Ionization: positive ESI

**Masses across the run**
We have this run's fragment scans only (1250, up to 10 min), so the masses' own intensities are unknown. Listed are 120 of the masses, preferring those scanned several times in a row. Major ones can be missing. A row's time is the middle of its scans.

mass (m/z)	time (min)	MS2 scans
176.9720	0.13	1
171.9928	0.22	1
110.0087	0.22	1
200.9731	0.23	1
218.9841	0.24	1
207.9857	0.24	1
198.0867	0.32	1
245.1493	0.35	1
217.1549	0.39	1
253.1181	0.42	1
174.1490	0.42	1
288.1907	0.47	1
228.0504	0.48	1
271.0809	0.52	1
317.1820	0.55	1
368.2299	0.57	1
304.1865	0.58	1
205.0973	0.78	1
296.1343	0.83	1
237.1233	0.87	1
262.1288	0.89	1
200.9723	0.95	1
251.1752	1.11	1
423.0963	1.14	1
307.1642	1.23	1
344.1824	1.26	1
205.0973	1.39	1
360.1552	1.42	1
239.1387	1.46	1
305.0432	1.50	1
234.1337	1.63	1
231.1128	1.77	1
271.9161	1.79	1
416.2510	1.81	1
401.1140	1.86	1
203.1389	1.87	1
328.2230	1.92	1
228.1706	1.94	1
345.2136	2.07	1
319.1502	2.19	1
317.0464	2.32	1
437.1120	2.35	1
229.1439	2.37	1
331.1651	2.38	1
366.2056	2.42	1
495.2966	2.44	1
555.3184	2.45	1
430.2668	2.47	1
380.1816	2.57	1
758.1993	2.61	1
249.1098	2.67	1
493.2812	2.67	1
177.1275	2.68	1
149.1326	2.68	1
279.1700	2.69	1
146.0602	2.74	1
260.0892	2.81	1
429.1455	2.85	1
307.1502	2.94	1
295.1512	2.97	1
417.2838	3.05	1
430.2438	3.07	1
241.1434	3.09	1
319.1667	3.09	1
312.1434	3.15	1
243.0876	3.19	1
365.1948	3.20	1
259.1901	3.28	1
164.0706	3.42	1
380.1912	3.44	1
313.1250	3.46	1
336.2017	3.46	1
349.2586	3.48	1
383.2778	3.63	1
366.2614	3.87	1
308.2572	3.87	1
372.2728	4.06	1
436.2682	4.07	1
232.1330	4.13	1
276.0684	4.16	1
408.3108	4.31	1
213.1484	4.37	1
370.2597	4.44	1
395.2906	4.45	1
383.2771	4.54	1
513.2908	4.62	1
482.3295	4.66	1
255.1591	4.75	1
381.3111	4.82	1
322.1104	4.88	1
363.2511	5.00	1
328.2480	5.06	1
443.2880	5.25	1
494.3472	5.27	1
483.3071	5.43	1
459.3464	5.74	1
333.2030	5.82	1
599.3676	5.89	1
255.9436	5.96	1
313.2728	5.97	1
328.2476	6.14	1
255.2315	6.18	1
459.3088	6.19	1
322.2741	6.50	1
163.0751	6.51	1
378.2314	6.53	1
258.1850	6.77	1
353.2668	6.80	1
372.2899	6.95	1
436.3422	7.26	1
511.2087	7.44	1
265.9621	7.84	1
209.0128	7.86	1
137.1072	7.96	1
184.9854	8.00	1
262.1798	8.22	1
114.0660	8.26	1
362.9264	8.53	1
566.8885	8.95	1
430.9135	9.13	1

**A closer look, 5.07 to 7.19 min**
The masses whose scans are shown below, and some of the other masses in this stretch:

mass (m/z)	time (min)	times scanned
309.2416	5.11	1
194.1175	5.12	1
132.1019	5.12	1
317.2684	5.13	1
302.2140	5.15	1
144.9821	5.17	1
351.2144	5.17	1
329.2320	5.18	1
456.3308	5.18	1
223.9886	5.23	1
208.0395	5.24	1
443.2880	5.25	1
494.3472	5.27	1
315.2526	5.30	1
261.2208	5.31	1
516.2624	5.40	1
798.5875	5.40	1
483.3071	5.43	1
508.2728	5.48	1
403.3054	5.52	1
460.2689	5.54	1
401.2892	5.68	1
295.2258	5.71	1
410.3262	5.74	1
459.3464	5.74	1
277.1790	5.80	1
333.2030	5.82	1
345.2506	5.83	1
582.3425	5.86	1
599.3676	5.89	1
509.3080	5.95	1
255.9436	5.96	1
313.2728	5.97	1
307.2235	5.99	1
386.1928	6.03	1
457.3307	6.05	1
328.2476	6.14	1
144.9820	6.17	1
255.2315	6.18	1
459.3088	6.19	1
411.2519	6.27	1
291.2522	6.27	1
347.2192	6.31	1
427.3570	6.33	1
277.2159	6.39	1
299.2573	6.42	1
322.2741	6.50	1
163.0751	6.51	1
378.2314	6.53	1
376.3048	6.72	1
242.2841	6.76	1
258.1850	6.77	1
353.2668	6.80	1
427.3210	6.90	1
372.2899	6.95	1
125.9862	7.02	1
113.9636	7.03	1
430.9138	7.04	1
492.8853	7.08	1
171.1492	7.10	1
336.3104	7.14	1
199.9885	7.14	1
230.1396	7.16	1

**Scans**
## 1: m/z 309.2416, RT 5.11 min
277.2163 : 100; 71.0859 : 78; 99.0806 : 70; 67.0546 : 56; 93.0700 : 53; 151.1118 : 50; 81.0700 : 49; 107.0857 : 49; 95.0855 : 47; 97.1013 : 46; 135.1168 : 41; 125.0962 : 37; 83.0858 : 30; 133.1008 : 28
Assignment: A weak lead: FA 18:3;O methyl ester, C19H32O3, [M+H]+. Estimated probability 0.63.
Peaks:
- 277.2163 C18H29O2+ (loss of CH4O)
- 151.1118 C10H15O+
- 135.1168 C10H15+
- 133.1008 C10H13+
- 125.0962 C8H13O+
- 107.0857 C8H11+
- 99.0806 C6H11O+
- 97.1013 C7H13+
- 95.0855 C7H11+
- 93.0700 C7H9+
- 83.0858 C6H11+
- 81.0700 C6H9+
- 71.0859 C5H11+
- 67.0546 C5H7+

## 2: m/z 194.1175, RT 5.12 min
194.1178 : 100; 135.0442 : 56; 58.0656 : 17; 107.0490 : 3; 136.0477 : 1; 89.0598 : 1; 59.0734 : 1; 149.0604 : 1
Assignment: Tentatively (4-carboxyphenyl)methyl-trimethylazanium, C[N+](C)(C)Cc1ccc(C(=O)O)cc1 (C11H16NO2, [M]+). Estimated probability 0.58.
Peaks:
- 194.1178 precursor
- 135.0442 C8H7O2+ (loss of C3H9N)
- 107.0490 C7H7O+ (loss of C4H9NO)
- 58.0656 C3H8N+
Candidates for C11H16NO2 [M]+, with the chance of each:
- (4-carboxyphenyl)methyl-trimethylazanium, C[N+](C)(C)Cc1ccc(C(=O)O)cc1: 58%
- (3-carboxyphenyl)methyl-trimethylazanium, C[N+](C)(C)Cc1cccc(C(=O)O)c1: 6%
- something else: 36%

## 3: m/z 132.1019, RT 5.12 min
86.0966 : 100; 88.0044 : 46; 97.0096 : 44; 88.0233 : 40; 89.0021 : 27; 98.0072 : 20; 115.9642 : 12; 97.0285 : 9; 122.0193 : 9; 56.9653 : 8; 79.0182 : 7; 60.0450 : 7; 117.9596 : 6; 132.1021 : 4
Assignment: C6H14NO2+; most likely C6H13NO2 as [M+H]+. No structure assigned. Much of the strong signal is not assigned to this ion.

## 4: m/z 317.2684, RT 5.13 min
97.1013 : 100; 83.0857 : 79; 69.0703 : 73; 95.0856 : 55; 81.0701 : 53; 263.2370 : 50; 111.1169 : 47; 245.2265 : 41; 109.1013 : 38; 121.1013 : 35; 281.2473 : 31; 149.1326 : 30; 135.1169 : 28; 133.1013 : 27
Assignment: Likely 9,10-Dihydroxystearic acid, CCCCCCCCC(O)C(O)CCCCCCCC(=O)O or a close isomer (C18H36O4, [M+H]+). Estimated probability 0.84.
Peaks:
- 281.2473 C18H33O2+ (loss of 2 H2O)
- 263.2370 C18H31O+ (loss of 3 H2O)
- 245.2265 C18H29+
- 149.1326 C11H17+
- 135.1169 C10H15+
- 133.1013 C10H13+
- 121.1013 C9H13+
- 111.1169 C8H15+
- 109.1013 C8H13+
- 97.1013 C7H13+
- 95.0856 C7H11+
- 83.0857 C6H11+
- 81.0701 C6H9+
- 69.0703 C5H9+

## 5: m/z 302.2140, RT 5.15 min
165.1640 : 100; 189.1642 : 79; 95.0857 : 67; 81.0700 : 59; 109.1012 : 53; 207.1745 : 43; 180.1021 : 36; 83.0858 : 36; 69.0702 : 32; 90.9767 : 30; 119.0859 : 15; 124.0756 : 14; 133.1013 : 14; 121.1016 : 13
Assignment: Ion formula probably C16H32NO2S+. A better scan would help confirm this. Estimated probability 0.77.
Peaks:
- 207.1745 C14H23O+
- 189.1642 C14H21+
- 165.1640 C12H21+
- 133.1013 C10H13+
- 124.0756 C7H10NO+
- 121.1016 C9H13+
- 119.0859 C9H11+
- 109.1012 C8H13+
- 95.0857 C7H11+
- 83.0858 C6H11+
- 81.0700 C6H9+
- 69.0702 C5H9+

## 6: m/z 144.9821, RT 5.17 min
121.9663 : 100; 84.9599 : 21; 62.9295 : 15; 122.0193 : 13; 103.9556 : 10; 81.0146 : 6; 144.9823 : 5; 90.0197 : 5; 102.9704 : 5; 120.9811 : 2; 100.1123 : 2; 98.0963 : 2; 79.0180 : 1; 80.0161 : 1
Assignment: Likely inorganic or metal-containing ion. Estimated probability 0.80.

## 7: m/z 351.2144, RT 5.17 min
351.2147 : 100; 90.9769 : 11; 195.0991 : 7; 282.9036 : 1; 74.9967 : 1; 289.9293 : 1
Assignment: Ion formula C18H32NaO5+; adduct and structure open. This ion alone may not settle the call.

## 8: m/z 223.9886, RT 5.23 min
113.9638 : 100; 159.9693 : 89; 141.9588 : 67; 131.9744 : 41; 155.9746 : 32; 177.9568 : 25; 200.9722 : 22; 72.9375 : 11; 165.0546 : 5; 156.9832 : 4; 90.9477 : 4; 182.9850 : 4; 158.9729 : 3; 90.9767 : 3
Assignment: Likely inorganic or metal-containing ion. Estimated probability 0.80.

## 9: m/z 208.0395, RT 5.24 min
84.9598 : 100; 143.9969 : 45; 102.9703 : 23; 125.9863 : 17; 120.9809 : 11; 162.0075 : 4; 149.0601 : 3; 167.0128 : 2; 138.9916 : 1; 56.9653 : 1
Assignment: Reads as calcium adduct ion (CaC7H10N3O2+). Estimated probability 0.80.

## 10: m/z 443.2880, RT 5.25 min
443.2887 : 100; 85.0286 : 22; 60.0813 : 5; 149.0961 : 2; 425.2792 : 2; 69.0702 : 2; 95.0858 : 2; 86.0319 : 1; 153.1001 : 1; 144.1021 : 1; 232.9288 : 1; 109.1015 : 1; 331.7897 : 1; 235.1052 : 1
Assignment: Ion formula probably C24H40N2NaO4+. This ion alone may not settle the call. Estimated probability 0.90.
Peaks:
- 443.2887 precursor
- 425.2792 C24H38N2NaO3+ (loss of H2O)
- 149.0961 C10H13O+
- 95.0858 C7H11+
- 85.0286 C4H5O2+
- 69.0702 C5H9+
- 60.0813 C3H10N+

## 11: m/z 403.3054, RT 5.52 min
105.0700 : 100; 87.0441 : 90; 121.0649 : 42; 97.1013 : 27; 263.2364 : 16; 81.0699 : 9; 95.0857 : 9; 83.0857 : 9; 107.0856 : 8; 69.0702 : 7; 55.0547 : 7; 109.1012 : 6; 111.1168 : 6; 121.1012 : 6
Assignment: Tentative formulas, best first: C22H43O6+, score 0.67. The first would be C22H42O6 as [M+H]+. Under C22H43O6+: fragment formulas: 121.1012 C9H13+, 121.0649 C8H9O+, 111.1168 C8H15+, 109.1012 C8H13+, 107.0856 C8H11+, 105.0700 C8H9+, 97.1013 C7H13+, 95.0857 C7H11+, 87.0441 C4H7O2+, 83.0857 C6H11+, 81.0699 C6H9+, 69.0702 C5H9+, 55.0547 C4H7+.

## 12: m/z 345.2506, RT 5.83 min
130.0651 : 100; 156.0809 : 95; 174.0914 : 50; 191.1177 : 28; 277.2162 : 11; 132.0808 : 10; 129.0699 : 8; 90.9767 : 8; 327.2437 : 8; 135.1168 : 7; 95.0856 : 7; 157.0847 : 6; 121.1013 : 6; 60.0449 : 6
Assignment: By mass alone: 135.1168 C10H15+, 132.0808 C9H10N+, 130.0651 C9H8N+, 129.0699 C10H9+, 121.1013 C9H13+, 95.0856 C7H11+, 60.0449 C2H6NO+. Possible markers: 130.0651 (indole methylene).

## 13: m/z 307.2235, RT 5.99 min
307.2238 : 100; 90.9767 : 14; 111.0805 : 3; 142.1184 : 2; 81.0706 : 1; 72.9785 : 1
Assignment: Ion formula probably C17H32NaO3+. This ion alone may not settle the call.

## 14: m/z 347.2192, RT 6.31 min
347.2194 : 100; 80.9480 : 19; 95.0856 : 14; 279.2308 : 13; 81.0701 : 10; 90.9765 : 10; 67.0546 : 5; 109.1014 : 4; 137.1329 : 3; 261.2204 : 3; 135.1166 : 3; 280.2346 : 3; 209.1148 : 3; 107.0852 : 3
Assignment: Ion formula probably C19H32NaO4+. This ion alone may not settle the call. Estimated probability 0.81.
Peaks:
- 347.2194 precursor
- 209.1148 C10H18NaO3+
- 137.1329 C10H17+
- 135.1166 C10H15+
- 109.1014 C8H13+
- 107.0852 C8H11+
- 95.0856 C7H11+
- 81.0701 C6H9+
- 67.0546 C5H7+

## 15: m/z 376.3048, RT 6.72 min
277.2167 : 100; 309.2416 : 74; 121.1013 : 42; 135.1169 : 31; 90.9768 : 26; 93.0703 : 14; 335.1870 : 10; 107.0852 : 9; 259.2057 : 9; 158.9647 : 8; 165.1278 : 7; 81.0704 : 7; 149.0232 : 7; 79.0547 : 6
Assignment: Ion formula probably C20H42NO5+. Estimated probability 0.55.
Peaks:
- 309.2416 C19H33O3+
- 277.2167 C18H29O2+
- 259.2057 C18H27O+
- 165.1278 C11H17O+
- 135.1169 C10H15+
- 121.1013 C9H13+
- 107.0852 C8H11+
- 93.0703 C7H9+
- 81.0704 C6H9+
- 79.0547 C6H7+

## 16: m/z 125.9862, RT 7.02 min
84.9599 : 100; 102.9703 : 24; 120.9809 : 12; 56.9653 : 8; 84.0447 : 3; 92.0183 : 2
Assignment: Reads as calcium adduct ion (CaC3H4NO2+). Estimated probability 0.65.

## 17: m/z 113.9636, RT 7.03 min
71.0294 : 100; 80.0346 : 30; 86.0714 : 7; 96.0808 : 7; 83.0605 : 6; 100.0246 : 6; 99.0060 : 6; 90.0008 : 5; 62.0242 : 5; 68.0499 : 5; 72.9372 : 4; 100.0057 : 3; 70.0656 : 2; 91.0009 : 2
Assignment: Reads as iron adduct ion (FeC2H4NO+). A better scan would help confirm this. Estimated probability 0.95.

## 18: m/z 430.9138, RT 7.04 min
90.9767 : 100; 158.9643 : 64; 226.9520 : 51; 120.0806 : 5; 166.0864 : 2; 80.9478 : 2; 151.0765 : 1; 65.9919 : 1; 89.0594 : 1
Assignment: Likely salt cluster ion. Estimated probability 0.84.

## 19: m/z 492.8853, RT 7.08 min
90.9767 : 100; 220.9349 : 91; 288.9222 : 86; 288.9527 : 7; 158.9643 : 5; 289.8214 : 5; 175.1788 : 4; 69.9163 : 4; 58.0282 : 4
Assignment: Likely inorganic or metal-containing ion. Estimated probability 0.80.

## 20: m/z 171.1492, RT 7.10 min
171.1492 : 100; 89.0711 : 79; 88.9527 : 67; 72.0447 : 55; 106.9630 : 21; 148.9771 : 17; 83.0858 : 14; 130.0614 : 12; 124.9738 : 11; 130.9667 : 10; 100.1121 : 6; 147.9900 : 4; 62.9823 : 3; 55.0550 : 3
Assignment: C9H19N2O+; most likely C9H18N2O as [M+H]+. No structure assigned. Estimated probability 0.88.
Peaks:
- 171.1492 precursor
- 100.1121 C6H14N+ (loss of C3H5NO)
- 89.0711 C3H9N2O+ (loss of C6H10)
- 83.0858 C6H11+ (loss of C3H8N2O)
- 72.0447 C3H6NO+ (loss of C6H13N)
Candidates for C9H18N2O [M+H]+, with the chance of each:
- 3-Cyclohexyl-1,1-dimethylurea, CN(C)C(=O)NC1CCCCC1: 32%
- 1-Cyclohexyl-3-ethylurea, CCNC(=O)NC1CCCCC1: 4%
- something else: 64%

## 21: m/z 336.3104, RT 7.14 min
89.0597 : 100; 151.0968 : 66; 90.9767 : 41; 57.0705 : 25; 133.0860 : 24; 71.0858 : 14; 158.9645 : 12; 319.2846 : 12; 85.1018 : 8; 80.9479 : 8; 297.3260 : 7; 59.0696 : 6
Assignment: [M+NH4]+ of C18H38O4; a weak lead is Triethylene Glycol Monododecyl Ether, CCCCCCCCCCCCOCCOCCOCCO or something close to it. Estimated probability 0.67.
Peaks:
- 319.2846 C18H39O4+ (loss of NH3)
- 151.0968 C6H15O4+
- 85.1018 C6H13+
- 71.0858 C5H11+
- 57.0705 C4H9+

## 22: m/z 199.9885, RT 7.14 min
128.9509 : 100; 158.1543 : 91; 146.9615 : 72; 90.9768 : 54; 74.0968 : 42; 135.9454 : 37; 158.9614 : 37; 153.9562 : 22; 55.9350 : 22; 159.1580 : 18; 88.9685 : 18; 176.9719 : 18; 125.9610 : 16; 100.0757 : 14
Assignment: Likely inorganic or metal-containing ion. Estimated probability 0.80.

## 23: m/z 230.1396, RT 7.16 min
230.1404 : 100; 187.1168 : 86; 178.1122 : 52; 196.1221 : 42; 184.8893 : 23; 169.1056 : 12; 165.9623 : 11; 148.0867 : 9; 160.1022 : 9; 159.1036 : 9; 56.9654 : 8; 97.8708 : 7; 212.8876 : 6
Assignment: Ion formula probably C12H16N5+. A better scan would help confirm this. Much of the strong signal is not assigned to this ion.

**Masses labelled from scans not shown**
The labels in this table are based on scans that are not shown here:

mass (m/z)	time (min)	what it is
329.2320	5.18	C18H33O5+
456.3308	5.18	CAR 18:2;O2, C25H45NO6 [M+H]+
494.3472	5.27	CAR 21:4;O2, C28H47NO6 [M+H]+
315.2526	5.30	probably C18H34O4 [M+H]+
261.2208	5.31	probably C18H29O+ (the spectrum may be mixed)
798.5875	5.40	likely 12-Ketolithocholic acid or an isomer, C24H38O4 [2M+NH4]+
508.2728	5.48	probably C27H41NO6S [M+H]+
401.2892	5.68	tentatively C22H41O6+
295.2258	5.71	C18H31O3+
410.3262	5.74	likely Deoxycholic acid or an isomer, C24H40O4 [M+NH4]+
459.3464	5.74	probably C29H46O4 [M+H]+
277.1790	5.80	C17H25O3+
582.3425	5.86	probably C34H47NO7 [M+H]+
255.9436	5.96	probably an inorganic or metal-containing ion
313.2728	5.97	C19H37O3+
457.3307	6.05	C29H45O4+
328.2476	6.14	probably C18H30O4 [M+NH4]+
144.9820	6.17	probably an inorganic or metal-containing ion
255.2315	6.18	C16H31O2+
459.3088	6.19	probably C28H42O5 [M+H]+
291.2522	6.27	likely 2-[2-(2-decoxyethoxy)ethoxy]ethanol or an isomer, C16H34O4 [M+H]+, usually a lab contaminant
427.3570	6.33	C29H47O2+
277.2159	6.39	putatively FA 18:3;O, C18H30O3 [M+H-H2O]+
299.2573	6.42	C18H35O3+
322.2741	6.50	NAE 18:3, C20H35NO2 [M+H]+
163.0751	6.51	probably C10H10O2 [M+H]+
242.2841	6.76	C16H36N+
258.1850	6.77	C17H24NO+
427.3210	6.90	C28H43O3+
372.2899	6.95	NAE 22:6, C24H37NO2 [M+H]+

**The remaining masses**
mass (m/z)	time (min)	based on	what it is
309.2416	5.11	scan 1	tentatively FA 18:3;O methyl ester, C19H32O3 [M+H]+
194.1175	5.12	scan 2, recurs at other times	tentatively (4-carboxyphenyl)methyl-trimethylazanium, C11H16NO2 [M]+, usually a lab contaminant (perhaps background, or a peak's tail)
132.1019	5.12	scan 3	probably C6H13NO2 [M+H]+ (the spectrum may be mixed)
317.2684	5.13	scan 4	likely 9,10-Dihydroxystearic acid or an isomer, C18H36O4 [M+H]+
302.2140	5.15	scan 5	tentatively C16H32NO2S+
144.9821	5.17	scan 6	probably an inorganic or metal-containing ion
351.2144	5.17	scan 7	probably C18H32NaO5+
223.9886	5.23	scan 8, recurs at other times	probably an inorganic or metal-containing ion (perhaps background, or a peak's tail)
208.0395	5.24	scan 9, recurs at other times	probably a calcium adduct ion (perhaps background, or a peak's tail)
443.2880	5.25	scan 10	tentatively C24H40N2NaO4+
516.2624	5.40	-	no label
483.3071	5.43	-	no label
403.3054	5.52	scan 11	no label
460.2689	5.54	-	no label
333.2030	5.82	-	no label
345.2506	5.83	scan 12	no label
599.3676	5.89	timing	probably [M+NH4]+ of the molecule that gives 582.3425 (C34H47NO7)
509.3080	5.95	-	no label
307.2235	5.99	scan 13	tentatively C17H32NaO3+
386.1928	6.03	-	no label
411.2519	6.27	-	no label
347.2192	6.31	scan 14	tentatively C19H32NaO4+
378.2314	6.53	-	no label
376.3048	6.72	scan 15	tentatively C20H42NO5+
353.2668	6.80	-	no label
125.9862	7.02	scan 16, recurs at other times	probably a calcium adduct ion (perhaps background, or a peak's tail)
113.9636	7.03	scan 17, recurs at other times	probably an iron adduct ion (perhaps background, or a peak's tail)
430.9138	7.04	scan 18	probably a salt cluster ion
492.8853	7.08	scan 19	probably an inorganic or metal-containing ion
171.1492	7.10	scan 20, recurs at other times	probably C9H18N2O [M+H]+ (perhaps background, or a peak's tail)
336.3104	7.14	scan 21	tentatively Triethylene Glycol Monododecyl Ether or an isomer, C18H38O4 [M+NH4]+, usually a lab contaminant
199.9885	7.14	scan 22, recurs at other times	probably an inorganic or metal-containing ion (perhaps background, or a peak's tail)
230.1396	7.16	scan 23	tentatively C12H16N5+ (the spectrum may be mixed)

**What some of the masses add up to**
- At 5.86 min, 2 masses probably come from one molecule, C34H47NO7: 582.3425 [M+H]+ and 599.3676 [M+NH4]+.